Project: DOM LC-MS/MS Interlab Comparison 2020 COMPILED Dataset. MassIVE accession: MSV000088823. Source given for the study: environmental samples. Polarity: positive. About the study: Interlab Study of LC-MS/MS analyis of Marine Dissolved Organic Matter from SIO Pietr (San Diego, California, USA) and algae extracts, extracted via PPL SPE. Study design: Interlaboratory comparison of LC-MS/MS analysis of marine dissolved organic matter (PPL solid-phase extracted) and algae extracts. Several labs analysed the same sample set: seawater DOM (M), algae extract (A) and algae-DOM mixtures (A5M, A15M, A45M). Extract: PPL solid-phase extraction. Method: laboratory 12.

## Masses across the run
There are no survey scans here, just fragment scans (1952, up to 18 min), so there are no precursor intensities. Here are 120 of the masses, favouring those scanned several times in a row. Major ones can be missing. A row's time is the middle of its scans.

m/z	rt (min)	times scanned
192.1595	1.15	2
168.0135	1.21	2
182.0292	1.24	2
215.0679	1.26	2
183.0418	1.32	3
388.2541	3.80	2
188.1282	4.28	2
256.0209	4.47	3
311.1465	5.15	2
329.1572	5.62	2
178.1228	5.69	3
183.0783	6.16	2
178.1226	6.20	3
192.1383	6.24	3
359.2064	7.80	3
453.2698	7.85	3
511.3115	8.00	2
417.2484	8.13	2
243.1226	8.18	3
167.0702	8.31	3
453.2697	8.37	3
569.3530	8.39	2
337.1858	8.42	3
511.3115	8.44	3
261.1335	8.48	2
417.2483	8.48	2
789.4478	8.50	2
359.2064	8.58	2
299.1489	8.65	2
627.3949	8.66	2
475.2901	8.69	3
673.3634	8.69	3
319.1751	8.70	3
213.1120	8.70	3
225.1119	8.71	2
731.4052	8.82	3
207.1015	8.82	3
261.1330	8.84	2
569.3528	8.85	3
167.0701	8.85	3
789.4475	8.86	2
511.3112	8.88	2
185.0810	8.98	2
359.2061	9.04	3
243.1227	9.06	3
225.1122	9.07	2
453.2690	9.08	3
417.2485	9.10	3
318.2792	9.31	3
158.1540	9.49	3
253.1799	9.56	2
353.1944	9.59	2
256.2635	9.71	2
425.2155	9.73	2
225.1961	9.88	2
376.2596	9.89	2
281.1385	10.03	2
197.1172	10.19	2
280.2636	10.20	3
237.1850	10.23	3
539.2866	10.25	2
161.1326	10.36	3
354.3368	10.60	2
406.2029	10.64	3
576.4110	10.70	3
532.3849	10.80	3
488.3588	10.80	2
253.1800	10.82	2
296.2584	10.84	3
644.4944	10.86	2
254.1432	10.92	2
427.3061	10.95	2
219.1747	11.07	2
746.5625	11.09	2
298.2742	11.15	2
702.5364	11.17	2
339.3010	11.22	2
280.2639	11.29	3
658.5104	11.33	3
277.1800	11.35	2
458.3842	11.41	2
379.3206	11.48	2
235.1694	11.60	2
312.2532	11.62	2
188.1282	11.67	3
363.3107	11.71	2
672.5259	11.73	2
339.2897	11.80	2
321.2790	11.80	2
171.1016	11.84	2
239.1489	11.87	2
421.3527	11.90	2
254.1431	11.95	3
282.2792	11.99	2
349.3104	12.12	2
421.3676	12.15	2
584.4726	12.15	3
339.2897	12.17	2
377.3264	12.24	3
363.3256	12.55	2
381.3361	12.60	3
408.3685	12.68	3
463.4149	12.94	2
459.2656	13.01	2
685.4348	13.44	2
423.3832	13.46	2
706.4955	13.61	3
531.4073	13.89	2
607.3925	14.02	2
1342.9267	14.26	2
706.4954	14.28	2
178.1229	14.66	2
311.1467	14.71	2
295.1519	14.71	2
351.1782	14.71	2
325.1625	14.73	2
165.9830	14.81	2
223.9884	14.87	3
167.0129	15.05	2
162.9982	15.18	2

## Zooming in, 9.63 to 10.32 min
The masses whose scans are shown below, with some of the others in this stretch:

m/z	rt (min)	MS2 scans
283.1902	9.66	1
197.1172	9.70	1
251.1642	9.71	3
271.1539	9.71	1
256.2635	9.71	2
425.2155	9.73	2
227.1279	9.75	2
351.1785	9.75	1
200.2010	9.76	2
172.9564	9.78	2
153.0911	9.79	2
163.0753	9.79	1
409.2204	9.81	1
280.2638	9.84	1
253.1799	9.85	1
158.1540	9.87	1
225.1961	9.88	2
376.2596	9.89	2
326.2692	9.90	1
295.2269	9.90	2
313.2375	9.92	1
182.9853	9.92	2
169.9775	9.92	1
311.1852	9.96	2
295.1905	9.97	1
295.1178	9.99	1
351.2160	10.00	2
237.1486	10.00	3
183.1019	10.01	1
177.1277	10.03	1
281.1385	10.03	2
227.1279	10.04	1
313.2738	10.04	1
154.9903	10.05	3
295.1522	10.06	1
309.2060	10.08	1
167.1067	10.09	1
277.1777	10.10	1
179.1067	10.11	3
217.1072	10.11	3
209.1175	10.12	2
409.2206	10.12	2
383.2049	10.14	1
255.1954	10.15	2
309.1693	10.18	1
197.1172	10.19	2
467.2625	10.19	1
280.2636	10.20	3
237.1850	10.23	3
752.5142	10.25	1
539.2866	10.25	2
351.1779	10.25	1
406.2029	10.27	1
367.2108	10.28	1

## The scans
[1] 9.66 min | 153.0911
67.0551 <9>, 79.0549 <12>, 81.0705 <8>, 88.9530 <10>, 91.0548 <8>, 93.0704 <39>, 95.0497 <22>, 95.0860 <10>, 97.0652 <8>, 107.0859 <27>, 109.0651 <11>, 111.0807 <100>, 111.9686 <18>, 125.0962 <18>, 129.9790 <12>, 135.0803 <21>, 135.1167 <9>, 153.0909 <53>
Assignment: Ion formula C9H13O2+; adduct and structure open.
Fragment ions: 67.0551 = C5H7+ | 79.0549 = C6H7+ | 81.0705 = C6H9+ | 91.0548 = C7H7+ | 93.0704 = C7H9+ | 95.0497 = C6H7O+ | 95.0860 = C7H11+ | 97.0652 = C6H9O+ | 107.0859 = C8H11+ | 109.0651 = C7H9O+ | 111.0807 = C7H11O+ | 135.0803 = C9H11O+ | 153.0909 = C9H13O2+ (precursor)

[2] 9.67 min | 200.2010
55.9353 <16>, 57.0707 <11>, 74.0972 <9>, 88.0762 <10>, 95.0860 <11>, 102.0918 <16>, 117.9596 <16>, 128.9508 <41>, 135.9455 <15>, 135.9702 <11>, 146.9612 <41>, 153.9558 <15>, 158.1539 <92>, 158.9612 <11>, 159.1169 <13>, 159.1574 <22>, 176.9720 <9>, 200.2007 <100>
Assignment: Ion C12H26NO+, likely [M+H]+ of C12H25NO; structure open.

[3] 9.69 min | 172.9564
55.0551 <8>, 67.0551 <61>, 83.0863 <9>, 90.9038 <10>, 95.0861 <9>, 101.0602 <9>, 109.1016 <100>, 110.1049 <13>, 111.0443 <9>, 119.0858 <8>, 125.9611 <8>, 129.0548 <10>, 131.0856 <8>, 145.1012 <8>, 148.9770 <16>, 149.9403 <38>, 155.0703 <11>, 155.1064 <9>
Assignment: No formula scored well. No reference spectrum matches.

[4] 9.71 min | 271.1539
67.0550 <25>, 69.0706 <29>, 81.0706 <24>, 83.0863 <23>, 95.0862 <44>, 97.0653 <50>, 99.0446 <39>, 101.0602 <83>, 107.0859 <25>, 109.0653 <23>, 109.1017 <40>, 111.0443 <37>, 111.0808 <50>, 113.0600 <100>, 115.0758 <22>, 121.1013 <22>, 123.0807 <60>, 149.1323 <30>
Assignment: Ion C14H23O5+, likely [M+H]+ of C14H22O5; structure open.
Fragment ions: 67.0550 = C5H7+ | 69.0706 = C5H9+ | 81.0706 = C6H9+ | 83.0863 = C6H11+ | 95.0862 = C7H11+ | 97.0653 = C6H9O+ | 99.0446 = C5H7O2+ | 101.0602 = C5H9O2+ | 107.0859 = C8H11+ | 109.0653 = C7H9O+ | 109.1017 = C8H13+ | 111.0443 = C6H7O2+ | 111.0808 = C7H11O+ | 113.0600 = C6H9O2+ | 115.0758 = C6H11O2+ | 149.1323 = C11H17+

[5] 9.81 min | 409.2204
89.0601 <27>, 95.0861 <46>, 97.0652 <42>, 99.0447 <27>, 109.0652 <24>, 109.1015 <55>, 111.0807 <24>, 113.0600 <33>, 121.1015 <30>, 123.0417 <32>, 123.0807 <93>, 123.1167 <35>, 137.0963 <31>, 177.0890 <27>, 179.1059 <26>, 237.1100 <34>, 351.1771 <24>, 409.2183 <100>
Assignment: Best ion formula, uncertain: C20H34NaO7+. Another ion of the same compound would help confirm this.
Fragment ions: 89.0601 = C4H9O2+ | 95.0861 = C7H11+ | 97.0652 = C6H9O+ | 99.0447 = C5H7O2+ | 109.0652 = C7H9O+ | 109.1015 = C8H13+ | 111.0807 = C7H11O+ | 113.0600 = C6H9O2+ | 123.0417 = C5H8NaO2+ | 177.0890 = C9H14NaO2+ | 237.1100 = C11H18NaO4+ | 351.1771 = C17H28NaO6+ | 409.2183 = C20H34NaO7+ (precursor)

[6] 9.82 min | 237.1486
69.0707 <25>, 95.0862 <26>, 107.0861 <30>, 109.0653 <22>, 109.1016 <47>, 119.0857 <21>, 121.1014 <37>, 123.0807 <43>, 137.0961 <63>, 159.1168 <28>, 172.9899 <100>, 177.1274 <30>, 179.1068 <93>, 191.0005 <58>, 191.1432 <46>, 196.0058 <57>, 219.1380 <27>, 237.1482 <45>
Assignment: Ion C14H21O3+, likely [M+H]+ of C14H20O3; structure open.
Fragment ions: 69.0707 = C5H9+ | 95.0862 = C7H11+ | 107.0861 = C8H11+ | 109.0653 = C7H9O+ | 109.1016 = C8H13+ | 119.0857 = C9H11+ | 159.1168 = C12H15+ | 177.1274 = C12H17O+ | 179.1068 = C11H15O2+ | 191.1432 = C13H19O+ | 219.1380 = C14H19O2+ | 237.1482 = C14H21O3+ (precursor)

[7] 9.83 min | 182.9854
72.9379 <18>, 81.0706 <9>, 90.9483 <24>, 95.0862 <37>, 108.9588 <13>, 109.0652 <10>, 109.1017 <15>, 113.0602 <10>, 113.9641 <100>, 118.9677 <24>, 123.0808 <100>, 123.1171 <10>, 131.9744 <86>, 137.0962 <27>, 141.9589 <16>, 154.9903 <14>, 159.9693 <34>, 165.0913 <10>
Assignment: Likely inorganic or metal-containing ion.

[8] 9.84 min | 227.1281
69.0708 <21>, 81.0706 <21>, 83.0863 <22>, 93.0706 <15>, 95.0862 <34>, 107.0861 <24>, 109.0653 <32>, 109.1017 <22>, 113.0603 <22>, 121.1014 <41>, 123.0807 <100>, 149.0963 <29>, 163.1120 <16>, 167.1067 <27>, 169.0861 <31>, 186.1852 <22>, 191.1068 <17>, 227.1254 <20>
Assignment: Ion C12H19O4+, likely [M+H]+ of C12H18O4; structure open.
Fragment ions: 69.0708 = C5H9+ | 81.0706 = C6H9+ | 83.0863 = C6H11+ | 93.0706 = C7H9+ | 95.0862 = C7H11+ | 107.0861 = C8H11+ | 109.0653 = C7H9O+ | 109.1017 = C8H13+ | 113.0603 = C6H9O2+ | 149.0963 = C10H13O+ | 163.1120 = C11H15O+ | 167.1067 = C10H15O2+ | 169.0861 = C9H13O3+ | 191.1068 = C12H15O2+

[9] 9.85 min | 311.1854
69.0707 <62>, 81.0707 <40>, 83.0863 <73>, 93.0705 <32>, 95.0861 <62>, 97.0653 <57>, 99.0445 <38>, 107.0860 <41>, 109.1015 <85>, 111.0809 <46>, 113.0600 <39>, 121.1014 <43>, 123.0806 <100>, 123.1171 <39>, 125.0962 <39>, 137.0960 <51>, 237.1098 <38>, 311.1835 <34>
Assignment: Best ion formula, uncertain: C15H28NaO5+. Another ion of the same compound would help confirm this.
Fragment ions: 69.0707 = C5H9+ | 81.0707 = C6H9+ | 83.0863 = C6H11+ | 93.0705 = C7H9+ | 95.0861 = C7H11+ | 97.0653 = C6H9O+ | 99.0445 = C5H7O2+ | 107.0860 = C8H11+ | 109.1015 = C8H13+ | 111.0809 = C7H11O+ | 113.0600 = C6H9O2+ | 237.1098 = C11H18NaO4+ | 311.1835 = C15H28NaO5+ (precursor)

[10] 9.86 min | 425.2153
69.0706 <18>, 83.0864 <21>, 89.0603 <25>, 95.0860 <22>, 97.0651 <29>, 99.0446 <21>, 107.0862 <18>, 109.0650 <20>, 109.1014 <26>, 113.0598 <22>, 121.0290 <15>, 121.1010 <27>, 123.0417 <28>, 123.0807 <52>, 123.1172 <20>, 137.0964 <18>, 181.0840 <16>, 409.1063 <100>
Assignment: Best ion formula, uncertain: C20H34NaO8+. The call may need more than this one scan.
Fragment ions: 69.0706 = C5H9+ | 83.0864 = C6H11+ | 89.0603 = C4H9O2+ | 95.0860 = C7H11+ | 97.0651 = C6H9O+ | 99.0446 = C5H7O2+ | 107.0862 = C8H11+ | 109.0650 = C7H9O+ | 109.1014 = C8H13+ | 113.0598 = C6H9O2+ | 121.0290 = C7H5O2+ | 123.0417 = C5H8NaO2+ | 181.0840 = C8H14NaO3+

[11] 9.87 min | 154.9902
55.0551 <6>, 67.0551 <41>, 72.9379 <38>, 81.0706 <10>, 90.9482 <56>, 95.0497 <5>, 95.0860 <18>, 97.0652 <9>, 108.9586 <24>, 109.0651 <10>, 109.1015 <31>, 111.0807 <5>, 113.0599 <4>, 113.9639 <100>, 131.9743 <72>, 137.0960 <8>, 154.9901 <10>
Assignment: Probably not a sample metabolite as such: iron adduct ion, FeC4H7N2O+.

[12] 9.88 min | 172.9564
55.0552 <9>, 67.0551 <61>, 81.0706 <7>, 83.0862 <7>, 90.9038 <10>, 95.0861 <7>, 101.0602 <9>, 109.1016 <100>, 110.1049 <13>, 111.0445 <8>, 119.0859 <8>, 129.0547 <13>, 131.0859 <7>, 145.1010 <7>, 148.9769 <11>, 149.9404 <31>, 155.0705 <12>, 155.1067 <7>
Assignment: No formula scored well. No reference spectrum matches.

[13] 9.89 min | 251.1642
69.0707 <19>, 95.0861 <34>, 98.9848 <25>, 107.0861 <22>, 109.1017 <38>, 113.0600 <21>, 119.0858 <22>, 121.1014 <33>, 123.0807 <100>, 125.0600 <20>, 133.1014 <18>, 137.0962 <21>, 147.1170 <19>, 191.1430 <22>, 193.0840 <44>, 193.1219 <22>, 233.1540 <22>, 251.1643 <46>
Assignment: Ion C15H23O3+, likely [M+H]+ of C15H22O3; structure open.
Fragment ions: 69.0707 = C5H9+ | 95.0861 = C7H11+ | 107.0861 = C8H11+ | 109.1017 = C8H13+ | 113.0600 = C6H9O2+ | 119.0858 = C9H11+ | 125.0600 = C7H9O2+ | 133.1014 = C10H13+ | 147.1170 = C11H15+ | 191.1430 = C13H19O+ | 193.1219 = C12H17O2+ | 233.1540 = C15H21O2+ | 251.1643 = C15H23O3+ (precursor)

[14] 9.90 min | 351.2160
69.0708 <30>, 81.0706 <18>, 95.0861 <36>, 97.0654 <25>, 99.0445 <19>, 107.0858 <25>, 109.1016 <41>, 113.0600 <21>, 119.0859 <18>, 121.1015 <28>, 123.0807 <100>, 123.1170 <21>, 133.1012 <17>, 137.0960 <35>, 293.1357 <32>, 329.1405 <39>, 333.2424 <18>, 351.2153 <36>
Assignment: Ion C20H31O5+, likely [M+H]+ of C20H30O5; structure open. This scan alone may not settle the call.
Fragment ions: 69.0708 = C5H9+ | 81.0706 = C6H9+ | 95.0861 = C7H11+ | 97.0654 = C6H9O+ | 99.0445 = C5H7O2+ | 107.0858 = C8H11+ | 109.1016 = C8H13+ | 113.0600 = C6H9O2+ | 119.0859 = C9H11+ | 133.1012 = C10H13+ | 351.2153 = C20H31O5+ (precursor)

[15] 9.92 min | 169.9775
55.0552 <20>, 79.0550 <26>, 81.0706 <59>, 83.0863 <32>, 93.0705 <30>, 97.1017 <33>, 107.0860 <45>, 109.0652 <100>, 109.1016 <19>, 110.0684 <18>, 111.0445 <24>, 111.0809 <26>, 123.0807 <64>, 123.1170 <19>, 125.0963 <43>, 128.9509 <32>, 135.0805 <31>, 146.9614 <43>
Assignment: Likely inorganic or metal-containing ion. This scan alone may not settle the call.

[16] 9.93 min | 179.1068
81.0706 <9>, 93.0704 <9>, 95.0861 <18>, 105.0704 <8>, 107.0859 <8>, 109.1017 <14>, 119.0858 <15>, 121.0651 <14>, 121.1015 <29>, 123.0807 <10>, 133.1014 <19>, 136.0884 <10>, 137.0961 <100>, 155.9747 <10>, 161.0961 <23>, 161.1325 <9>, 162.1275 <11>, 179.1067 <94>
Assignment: Ion C11H15O2+, likely [M+H]+ of C11H14O2; structure open. Likely class: Organooxygen compounds.
Candidates for C11H14O2 [M+H]+, with the chance of each: 3-acetyl-2,4,4-trimethylcyclohexa-2,5-dien-1-one, CC(=O)C1=C(C)C(=O)C=CC1(C)C (16%) | 2,6-dimethyl-6-(2-oxopropyl)cyclohexa-2,4-dien-1-one, CC(=O)CC1(C)C=CC=C(C)C1=O (10%) | 5-acetyl-4,6,6-trimethylcyclohexa-2,4-dien-1-one, CC(=O)C1=C(C)C=CC(=O)C1(C)C (7%) | not listed (67%)
Fragment ions: 81.0706 = C6H9+ | 93.0704 = C7H9+ | 95.0861 = C7H11+ | 105.0704 = C8H9+ | 107.0859 = C8H11+ | 109.1017 = C8H13+ | 119.0858 = C9H11+ | 121.0651 = C8H9O+ | 133.1014 = C10H13+ | 161.0961 = C11H13O+ | 179.1067 = C11H15O2+ (precursor)

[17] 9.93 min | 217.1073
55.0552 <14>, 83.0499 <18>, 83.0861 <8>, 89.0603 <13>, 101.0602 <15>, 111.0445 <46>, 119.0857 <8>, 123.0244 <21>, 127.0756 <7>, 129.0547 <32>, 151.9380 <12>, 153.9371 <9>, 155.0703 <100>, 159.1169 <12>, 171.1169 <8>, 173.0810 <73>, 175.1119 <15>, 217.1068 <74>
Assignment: Tentatively Lactone G (AA-DEG), O=C1CCCCC(=O)OCCOCCO1 or a related isomer (C10H16O5, [M+H]+).
Candidates for C10H16O5 [M+H]+, with the chance of each: Lactone G (AA-DEG), O=C1CCCCC(=O)OCCOCCO1 (39%) | not listed (61%)
Fragment ions: 55.0552 = C4H7+ | 83.0499 = C5H7O+ | 83.0861 = C6H11+ | 89.0603 = C4H9O2+ | 101.0602 = C5H9O2+ | 111.0445 = C6H7O2+ | 119.0857 = C9H11+ | 127.0756 = C7H11O2+ | 129.0547 = C6H9O3+ | 155.0703 = C8H11O3+ | 173.0810 = C8H13O4+ | 217.1068 = C10H17O5+ (precursor)

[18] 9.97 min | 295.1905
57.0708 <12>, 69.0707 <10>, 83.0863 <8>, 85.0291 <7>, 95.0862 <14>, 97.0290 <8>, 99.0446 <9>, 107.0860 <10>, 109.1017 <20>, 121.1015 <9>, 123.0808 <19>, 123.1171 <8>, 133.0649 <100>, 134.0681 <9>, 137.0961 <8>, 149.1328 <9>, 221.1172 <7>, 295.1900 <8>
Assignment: Best ion formula, uncertain: C15H28NaO4+.
Fragment ions: 57.0708 = C4H9+ | 69.0707 = C5H9+ | 83.0863 = C6H11+ | 85.0291 = C4H5O2+ | 95.0862 = C7H11+ | 97.0290 = C5H5O2+ | 99.0446 = C5H7O2+ | 107.0860 = C8H11+ | 109.1017 = C8H13+ | 133.0649 = C9H9O+ | 149.1328 = C11H17+ | 221.1172 = C11H18NaO3+ | 295.1900 = C15H28NaO4+ (precursor)

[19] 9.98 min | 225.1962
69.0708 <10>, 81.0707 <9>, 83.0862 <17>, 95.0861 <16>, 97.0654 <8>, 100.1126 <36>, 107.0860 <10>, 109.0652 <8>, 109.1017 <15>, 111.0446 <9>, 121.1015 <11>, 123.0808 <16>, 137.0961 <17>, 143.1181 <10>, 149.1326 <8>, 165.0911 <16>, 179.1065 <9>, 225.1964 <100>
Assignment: Tentatively Dicyclohexylurea, O=C(NC1CCCCC1)NC1CCCCC1 or a related isomer (C13H24N2O, [M+H]+).
Fragment ions: 69.0708 = C5H9+ | 81.0707 = C6H9+ | 83.0862 = C6H11+ | 95.0861 = C7H11+ | 97.0654 = C6H9O+ | 100.1126 = C6H14N+ | 107.0860 = C8H11+ | 109.0652 = C7H9O+ | 109.1017 = C8H13+ | 143.1181 = C7H15N2O+ | 149.1326 = C11H17+ | 225.1964 = C13H25N2O+ (precursor)

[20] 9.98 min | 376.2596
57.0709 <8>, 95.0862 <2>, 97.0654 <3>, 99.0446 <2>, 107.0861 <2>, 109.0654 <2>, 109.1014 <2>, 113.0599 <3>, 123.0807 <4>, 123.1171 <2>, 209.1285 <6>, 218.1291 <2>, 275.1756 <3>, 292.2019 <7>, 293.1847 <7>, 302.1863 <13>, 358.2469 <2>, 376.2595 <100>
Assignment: Likely CC(C)(C)C(=O)Nc1cc(NC(=O)C(C)(C)C)cc(NC(=O)C(C)(C)C)c1 (C21H33N3O3, [M+H]+).
Candidates for C21H33N3O3 [M+H]+, with the chance of each: CC(C)(C)C(=O)Nc1cc(NC(=O)C(C)(C)C)cc(NC(=O)C(C)(C)C)c1 (71%) | not listed (29%)
Fragment ions: 57.0709 = C4H9+ | 95.0862 = C7H11+ | 97.0654 = C6H9O+ | 99.0446 = C5H7O2+ | 107.0861 = C8H11+ | 109.0654 = C7H9O+ | 109.1014 = C8H13+ | 113.0599 = C6H9O2+ | 209.1285 = C11H17N2O2+ | 218.1291 = C12H16N3O+ | 275.1756 = C16H23N2O2+ | 292.2019 = C16H26N3O2+ | 293.1847 = C16H25N2O3+ | 302.1863 = C17H24N3O2+ | 358.2469 = C21H32N3O2+ | 376.2595 = C21H34N3O3+ (precursor)

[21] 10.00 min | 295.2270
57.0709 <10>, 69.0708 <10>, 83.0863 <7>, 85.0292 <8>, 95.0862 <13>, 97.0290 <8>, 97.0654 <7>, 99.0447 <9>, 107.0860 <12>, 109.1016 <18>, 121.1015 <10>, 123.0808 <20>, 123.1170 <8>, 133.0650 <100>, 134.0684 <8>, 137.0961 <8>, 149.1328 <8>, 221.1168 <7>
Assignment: Ion C18H31O3+, likely [M+H]+ of C18H30O3; structure open.
Fragment ions: 57.0709 = C4H9+ | 69.0708 = C5H9+ | 83.0863 = C6H11+ | 85.0292 = C4H5O2+ | 95.0862 = C7H11+ | 97.0290 = C5H5O2+ | 97.0654 = C6H9O+ | 99.0447 = C5H7O2+ | 107.0860 = C8H11+ | 109.1016 = C8H13+ | 133.0650 = C9H9O+ | 149.1328 = C11H17+

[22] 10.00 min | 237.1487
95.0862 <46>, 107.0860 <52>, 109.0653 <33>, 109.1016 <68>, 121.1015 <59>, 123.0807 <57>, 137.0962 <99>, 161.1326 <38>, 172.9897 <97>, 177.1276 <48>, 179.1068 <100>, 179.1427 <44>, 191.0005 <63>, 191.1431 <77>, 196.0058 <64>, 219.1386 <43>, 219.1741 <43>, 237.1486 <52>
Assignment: Ion C14H21O3+, likely [M+H]+ of C14H20O3; structure open.
Fragment ions: 95.0862 = C7H11+ | 107.0860 = C8H11+ | 109.0653 = C7H9O+ | 109.1016 = C8H13+ | 161.1326 = C12H17+ | 177.1276 = C12H17O+ | 179.1068 = C11H15O2+ | 179.1427 = C12H19O+ | 191.1431 = C13H19O+ | 219.1386 = C14H19O2+ | 237.1486 = C14H21O3+ (precursor)

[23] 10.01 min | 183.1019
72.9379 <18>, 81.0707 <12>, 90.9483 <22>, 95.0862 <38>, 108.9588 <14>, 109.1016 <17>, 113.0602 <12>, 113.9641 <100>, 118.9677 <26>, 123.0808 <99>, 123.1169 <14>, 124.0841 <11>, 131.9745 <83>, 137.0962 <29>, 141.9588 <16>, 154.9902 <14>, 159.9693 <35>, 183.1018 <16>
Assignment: Ion C10H15O3+, likely [M+H]+ of C10H14O3; structure open. Much of the strong signal is not assigned to this ion.

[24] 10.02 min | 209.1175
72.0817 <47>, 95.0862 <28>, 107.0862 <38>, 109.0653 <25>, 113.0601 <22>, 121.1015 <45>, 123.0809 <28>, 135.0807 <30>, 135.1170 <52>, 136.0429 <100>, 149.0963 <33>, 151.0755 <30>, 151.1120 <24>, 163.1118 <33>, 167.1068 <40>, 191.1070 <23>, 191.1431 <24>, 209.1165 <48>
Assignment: Ion formula C12H17O3+; adduct and structure open.
Fragment ions: 95.0862 = C7H11+ | 107.0862 = C8H11+ | 109.0653 = C7H9O+ | 113.0601 = C6H9O2+ | 135.0807 = C9H11O+ | 149.0963 = C10H13O+ | 151.0755 = C9H11O2+ | 151.1120 = C10H15O+ | 163.1118 = C11H15O+ | 167.1068 = C10H15O2+ | 191.1070 = C12H15O2+ | 209.1165 = C12H17O3+ (precursor)

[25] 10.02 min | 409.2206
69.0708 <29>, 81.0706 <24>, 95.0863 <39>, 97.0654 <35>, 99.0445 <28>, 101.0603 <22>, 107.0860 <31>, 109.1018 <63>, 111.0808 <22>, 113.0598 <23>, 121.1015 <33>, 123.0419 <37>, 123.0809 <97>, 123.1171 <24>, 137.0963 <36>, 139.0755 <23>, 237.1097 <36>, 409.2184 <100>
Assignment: Best ion formula, uncertain: C20H34NaO7+.
Fragment ions: 69.0708 = C5H9+ | 81.0706 = C6H9+ | 95.0863 = C7H11+ | 97.0654 = C6H9O+ | 99.0445 = C5H7O2+ | 101.0603 = C5H9O2+ | 107.0860 = C8H11+ | 109.1018 = C8H13+ | 111.0808 = C7H11O+ | 113.0598 = C6H9O2+ | 123.0419 = C5H8NaO2+ | 139.0755 = C8H11O2+ | 237.1097 = C11H18NaO4+ | 409.2184 = C20H34NaO7+ (precursor)

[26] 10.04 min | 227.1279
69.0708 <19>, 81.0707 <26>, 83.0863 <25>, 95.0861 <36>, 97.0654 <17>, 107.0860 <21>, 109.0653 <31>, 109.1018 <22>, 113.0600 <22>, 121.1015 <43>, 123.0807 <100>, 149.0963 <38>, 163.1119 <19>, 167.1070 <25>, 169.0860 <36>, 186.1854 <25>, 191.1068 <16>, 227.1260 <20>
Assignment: Ion C12H19O4+, likely [M+H]+ of C12H18O4; structure open.
Fragment ions: 69.0708 = C5H9+ | 81.0707 = C6H9+ | 83.0863 = C6H11+ | 95.0861 = C7H11+ | 97.0654 = C6H9O+ | 107.0860 = C8H11+ | 109.0653 = C7H9O+ | 109.1018 = C8H13+ | 113.0600 = C6H9O2+ | 149.0963 = C10H13O+ | 163.1119 = C11H15O+ | 167.1070 = C10H15O2+ | 169.0860 = C9H13O3+ | 191.1068 = C12H15O2+ | 227.1260 = C12H19O4+ (precursor)

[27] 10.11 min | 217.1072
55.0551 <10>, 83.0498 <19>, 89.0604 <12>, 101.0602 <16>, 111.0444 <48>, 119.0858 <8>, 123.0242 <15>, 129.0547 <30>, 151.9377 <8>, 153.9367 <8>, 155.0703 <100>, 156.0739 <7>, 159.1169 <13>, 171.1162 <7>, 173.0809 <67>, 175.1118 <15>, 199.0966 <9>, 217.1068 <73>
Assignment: Tentatively Lactone G (AA-DEG), O=C1CCCCC(=O)OCCOCCO1 or a related isomer (C10H16O5, [M+H]+).
Candidates for C10H16O5 [M+H]+, with the chance of each: Lactone G (AA-DEG), O=C1CCCCC(=O)OCCOCCO1 (39%) | not listed (61%)
Fragment ions: 55.0551 = C4H7+ | 83.0498 = C5H7O+ | 89.0604 = C4H9O2+ | 101.0602 = C5H9O2+ | 111.0444 = C6H7O2+ | 119.0858 = C9H11+ | 129.0547 = C6H9O3+ | 155.0703 = C8H11O3+ | 173.0809 = C8H13O4+ | 199.0966 = C10H15O4+ | 217.1068 = C10H17O5+ (precursor)

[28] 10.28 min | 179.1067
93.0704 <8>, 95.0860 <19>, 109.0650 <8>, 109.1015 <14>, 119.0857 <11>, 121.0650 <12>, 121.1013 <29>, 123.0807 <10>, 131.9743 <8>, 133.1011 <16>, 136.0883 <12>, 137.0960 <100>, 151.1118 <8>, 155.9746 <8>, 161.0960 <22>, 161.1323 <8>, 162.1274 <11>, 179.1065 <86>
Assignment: Ion C11H15O2+, likely [M+H]+ of C11H14O2; structure open. Likely class: Organooxygen compounds.
Candidates for C11H14O2 [M+H]+, with the chance of each: 3-acetyl-2,4,4-trimethylcyclohexa-2,5-dien-1-one, CC(=O)C1=C(C)C(=O)C=CC1(C)C (16%) | 2,6-dimethyl-6-(2-oxopropyl)cyclohexa-2,4-dien-1-one, CC(=O)CC1(C)C=CC=C(C)C1=O (10%) | 5-acetyl-4,6,6-trimethylcyclohexa-2,4-dien-1-one, CC(=O)C1=C(C)C=CC(=O)C1(C)C (7%) | not listed (67%)
Fragment ions: 93.0704 = C7H9+ | 95.0860 = C7H11+ | 109.0650 = C7H9O+ | 109.1015 = C8H13+ | 119.0857 = C9H11+ | 121.0650 = C8H9O+ | 133.1011 = C10H13+ | 151.1118 = C10H15O+ | 161.0960 = C11H13O+ | 179.1065 = C11H15O2+ (precursor)

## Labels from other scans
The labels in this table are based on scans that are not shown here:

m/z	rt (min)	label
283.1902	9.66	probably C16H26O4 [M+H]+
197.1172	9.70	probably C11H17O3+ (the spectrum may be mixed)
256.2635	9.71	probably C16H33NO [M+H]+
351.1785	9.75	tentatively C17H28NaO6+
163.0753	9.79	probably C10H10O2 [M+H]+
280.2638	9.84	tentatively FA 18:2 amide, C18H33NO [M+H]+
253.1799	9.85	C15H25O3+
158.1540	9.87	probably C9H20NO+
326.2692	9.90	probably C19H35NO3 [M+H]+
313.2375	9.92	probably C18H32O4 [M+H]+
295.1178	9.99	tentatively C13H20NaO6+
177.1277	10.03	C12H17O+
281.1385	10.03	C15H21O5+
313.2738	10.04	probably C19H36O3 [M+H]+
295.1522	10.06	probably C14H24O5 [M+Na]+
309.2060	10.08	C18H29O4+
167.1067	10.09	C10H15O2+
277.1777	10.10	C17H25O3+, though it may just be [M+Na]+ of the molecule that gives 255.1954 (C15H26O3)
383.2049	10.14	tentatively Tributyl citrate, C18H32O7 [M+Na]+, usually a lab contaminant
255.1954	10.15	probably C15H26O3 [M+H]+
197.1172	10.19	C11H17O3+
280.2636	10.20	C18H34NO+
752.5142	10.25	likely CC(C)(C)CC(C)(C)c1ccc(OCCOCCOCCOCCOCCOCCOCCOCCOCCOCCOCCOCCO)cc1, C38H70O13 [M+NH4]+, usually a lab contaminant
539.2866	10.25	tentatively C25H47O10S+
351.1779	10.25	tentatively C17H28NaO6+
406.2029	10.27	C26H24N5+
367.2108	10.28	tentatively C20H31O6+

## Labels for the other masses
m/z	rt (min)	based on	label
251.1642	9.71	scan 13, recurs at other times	probably C15H22O3 [M+H]+ (perhaps background, or a peak's tail)
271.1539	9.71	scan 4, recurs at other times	probably C14H22O5 [M+H]+ (perhaps background, or a peak's tail)
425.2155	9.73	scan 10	tentatively C20H34NaO8+
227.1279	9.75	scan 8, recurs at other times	probably C12H18O4 [M+H]+ (perhaps background, or a peak's tail)
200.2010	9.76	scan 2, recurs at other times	probably C12H25NO [M+H]+ (perhaps background, or a peak's tail)
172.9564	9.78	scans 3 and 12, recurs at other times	unlabelled (perhaps background, or a peak's tail)
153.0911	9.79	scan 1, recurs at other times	C9H13O2+ (perhaps background, or a peak's tail)
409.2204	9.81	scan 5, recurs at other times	tentatively C20H34NaO7+ (perhaps background, or a peak's tail)
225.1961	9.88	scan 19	tentatively Dicyclohexylurea or an isomer, C13H24N2O [M+H]+, usually a lab contaminant
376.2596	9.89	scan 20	likely CC(C)(C)C(=O)Nc1cc(NC(=O)C(C)(C)C)cc(NC(=O)C(C)(C)C)c1, C21H33N3O3 [M+H]+, usually a lab contaminant
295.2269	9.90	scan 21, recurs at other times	probably C18H30O3 [M+H]+ (perhaps background, or a peak's tail)
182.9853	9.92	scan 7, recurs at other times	probably an inorganic or metal-containing ion (perhaps background, or a peak's tail)
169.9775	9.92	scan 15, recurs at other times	probably an inorganic or metal-containing ion (perhaps background, or a peak's tail)
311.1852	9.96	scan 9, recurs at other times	tentatively C15H28NaO5+ (perhaps background, or a peak's tail)
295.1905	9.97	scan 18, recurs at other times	tentatively C15H28NaO4+ (perhaps background, or a peak's tail)
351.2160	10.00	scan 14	probably C20H30O5 [M+H]+
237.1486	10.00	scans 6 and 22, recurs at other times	probably C14H20O3 [M+H]+ (perhaps background, or a peak's tail)
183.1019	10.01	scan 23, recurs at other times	probably C10H14O3 [M+H]+ (the spectrum may be mixed) (perhaps background, or a peak's tail)
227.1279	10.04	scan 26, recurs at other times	probably C12H18O4 [M+H]+ (perhaps background, or a peak's tail)
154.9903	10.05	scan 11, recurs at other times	probably an iron adduct ion (perhaps background, or a peak's tail)
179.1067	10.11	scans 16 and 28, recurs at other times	probably C11H14O2 [M+H]+ (perhaps background, or a peak's tail)
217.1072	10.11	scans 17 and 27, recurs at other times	tentatively Lactone G (AA-DEG) or an isomer, C10H16O5 [M+H]+, usually a lab contaminant (perhaps background, or a peak's tail)
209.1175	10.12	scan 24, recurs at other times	C12H17O3+ (perhaps background, or a peak's tail)
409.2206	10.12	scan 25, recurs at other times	tentatively C20H34NaO7+ (perhaps background, or a peak's tail)
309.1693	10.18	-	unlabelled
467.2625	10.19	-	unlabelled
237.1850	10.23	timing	probably [M+H-H2O]+ of the molecule that gives 255.1954 (C15H26O3)

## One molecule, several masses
- At 10.15 min, 2 masses probably come from one molecule, C15H26O3: 255.1954 [M+H]+ and 237.1850 [M+H-H2O]+.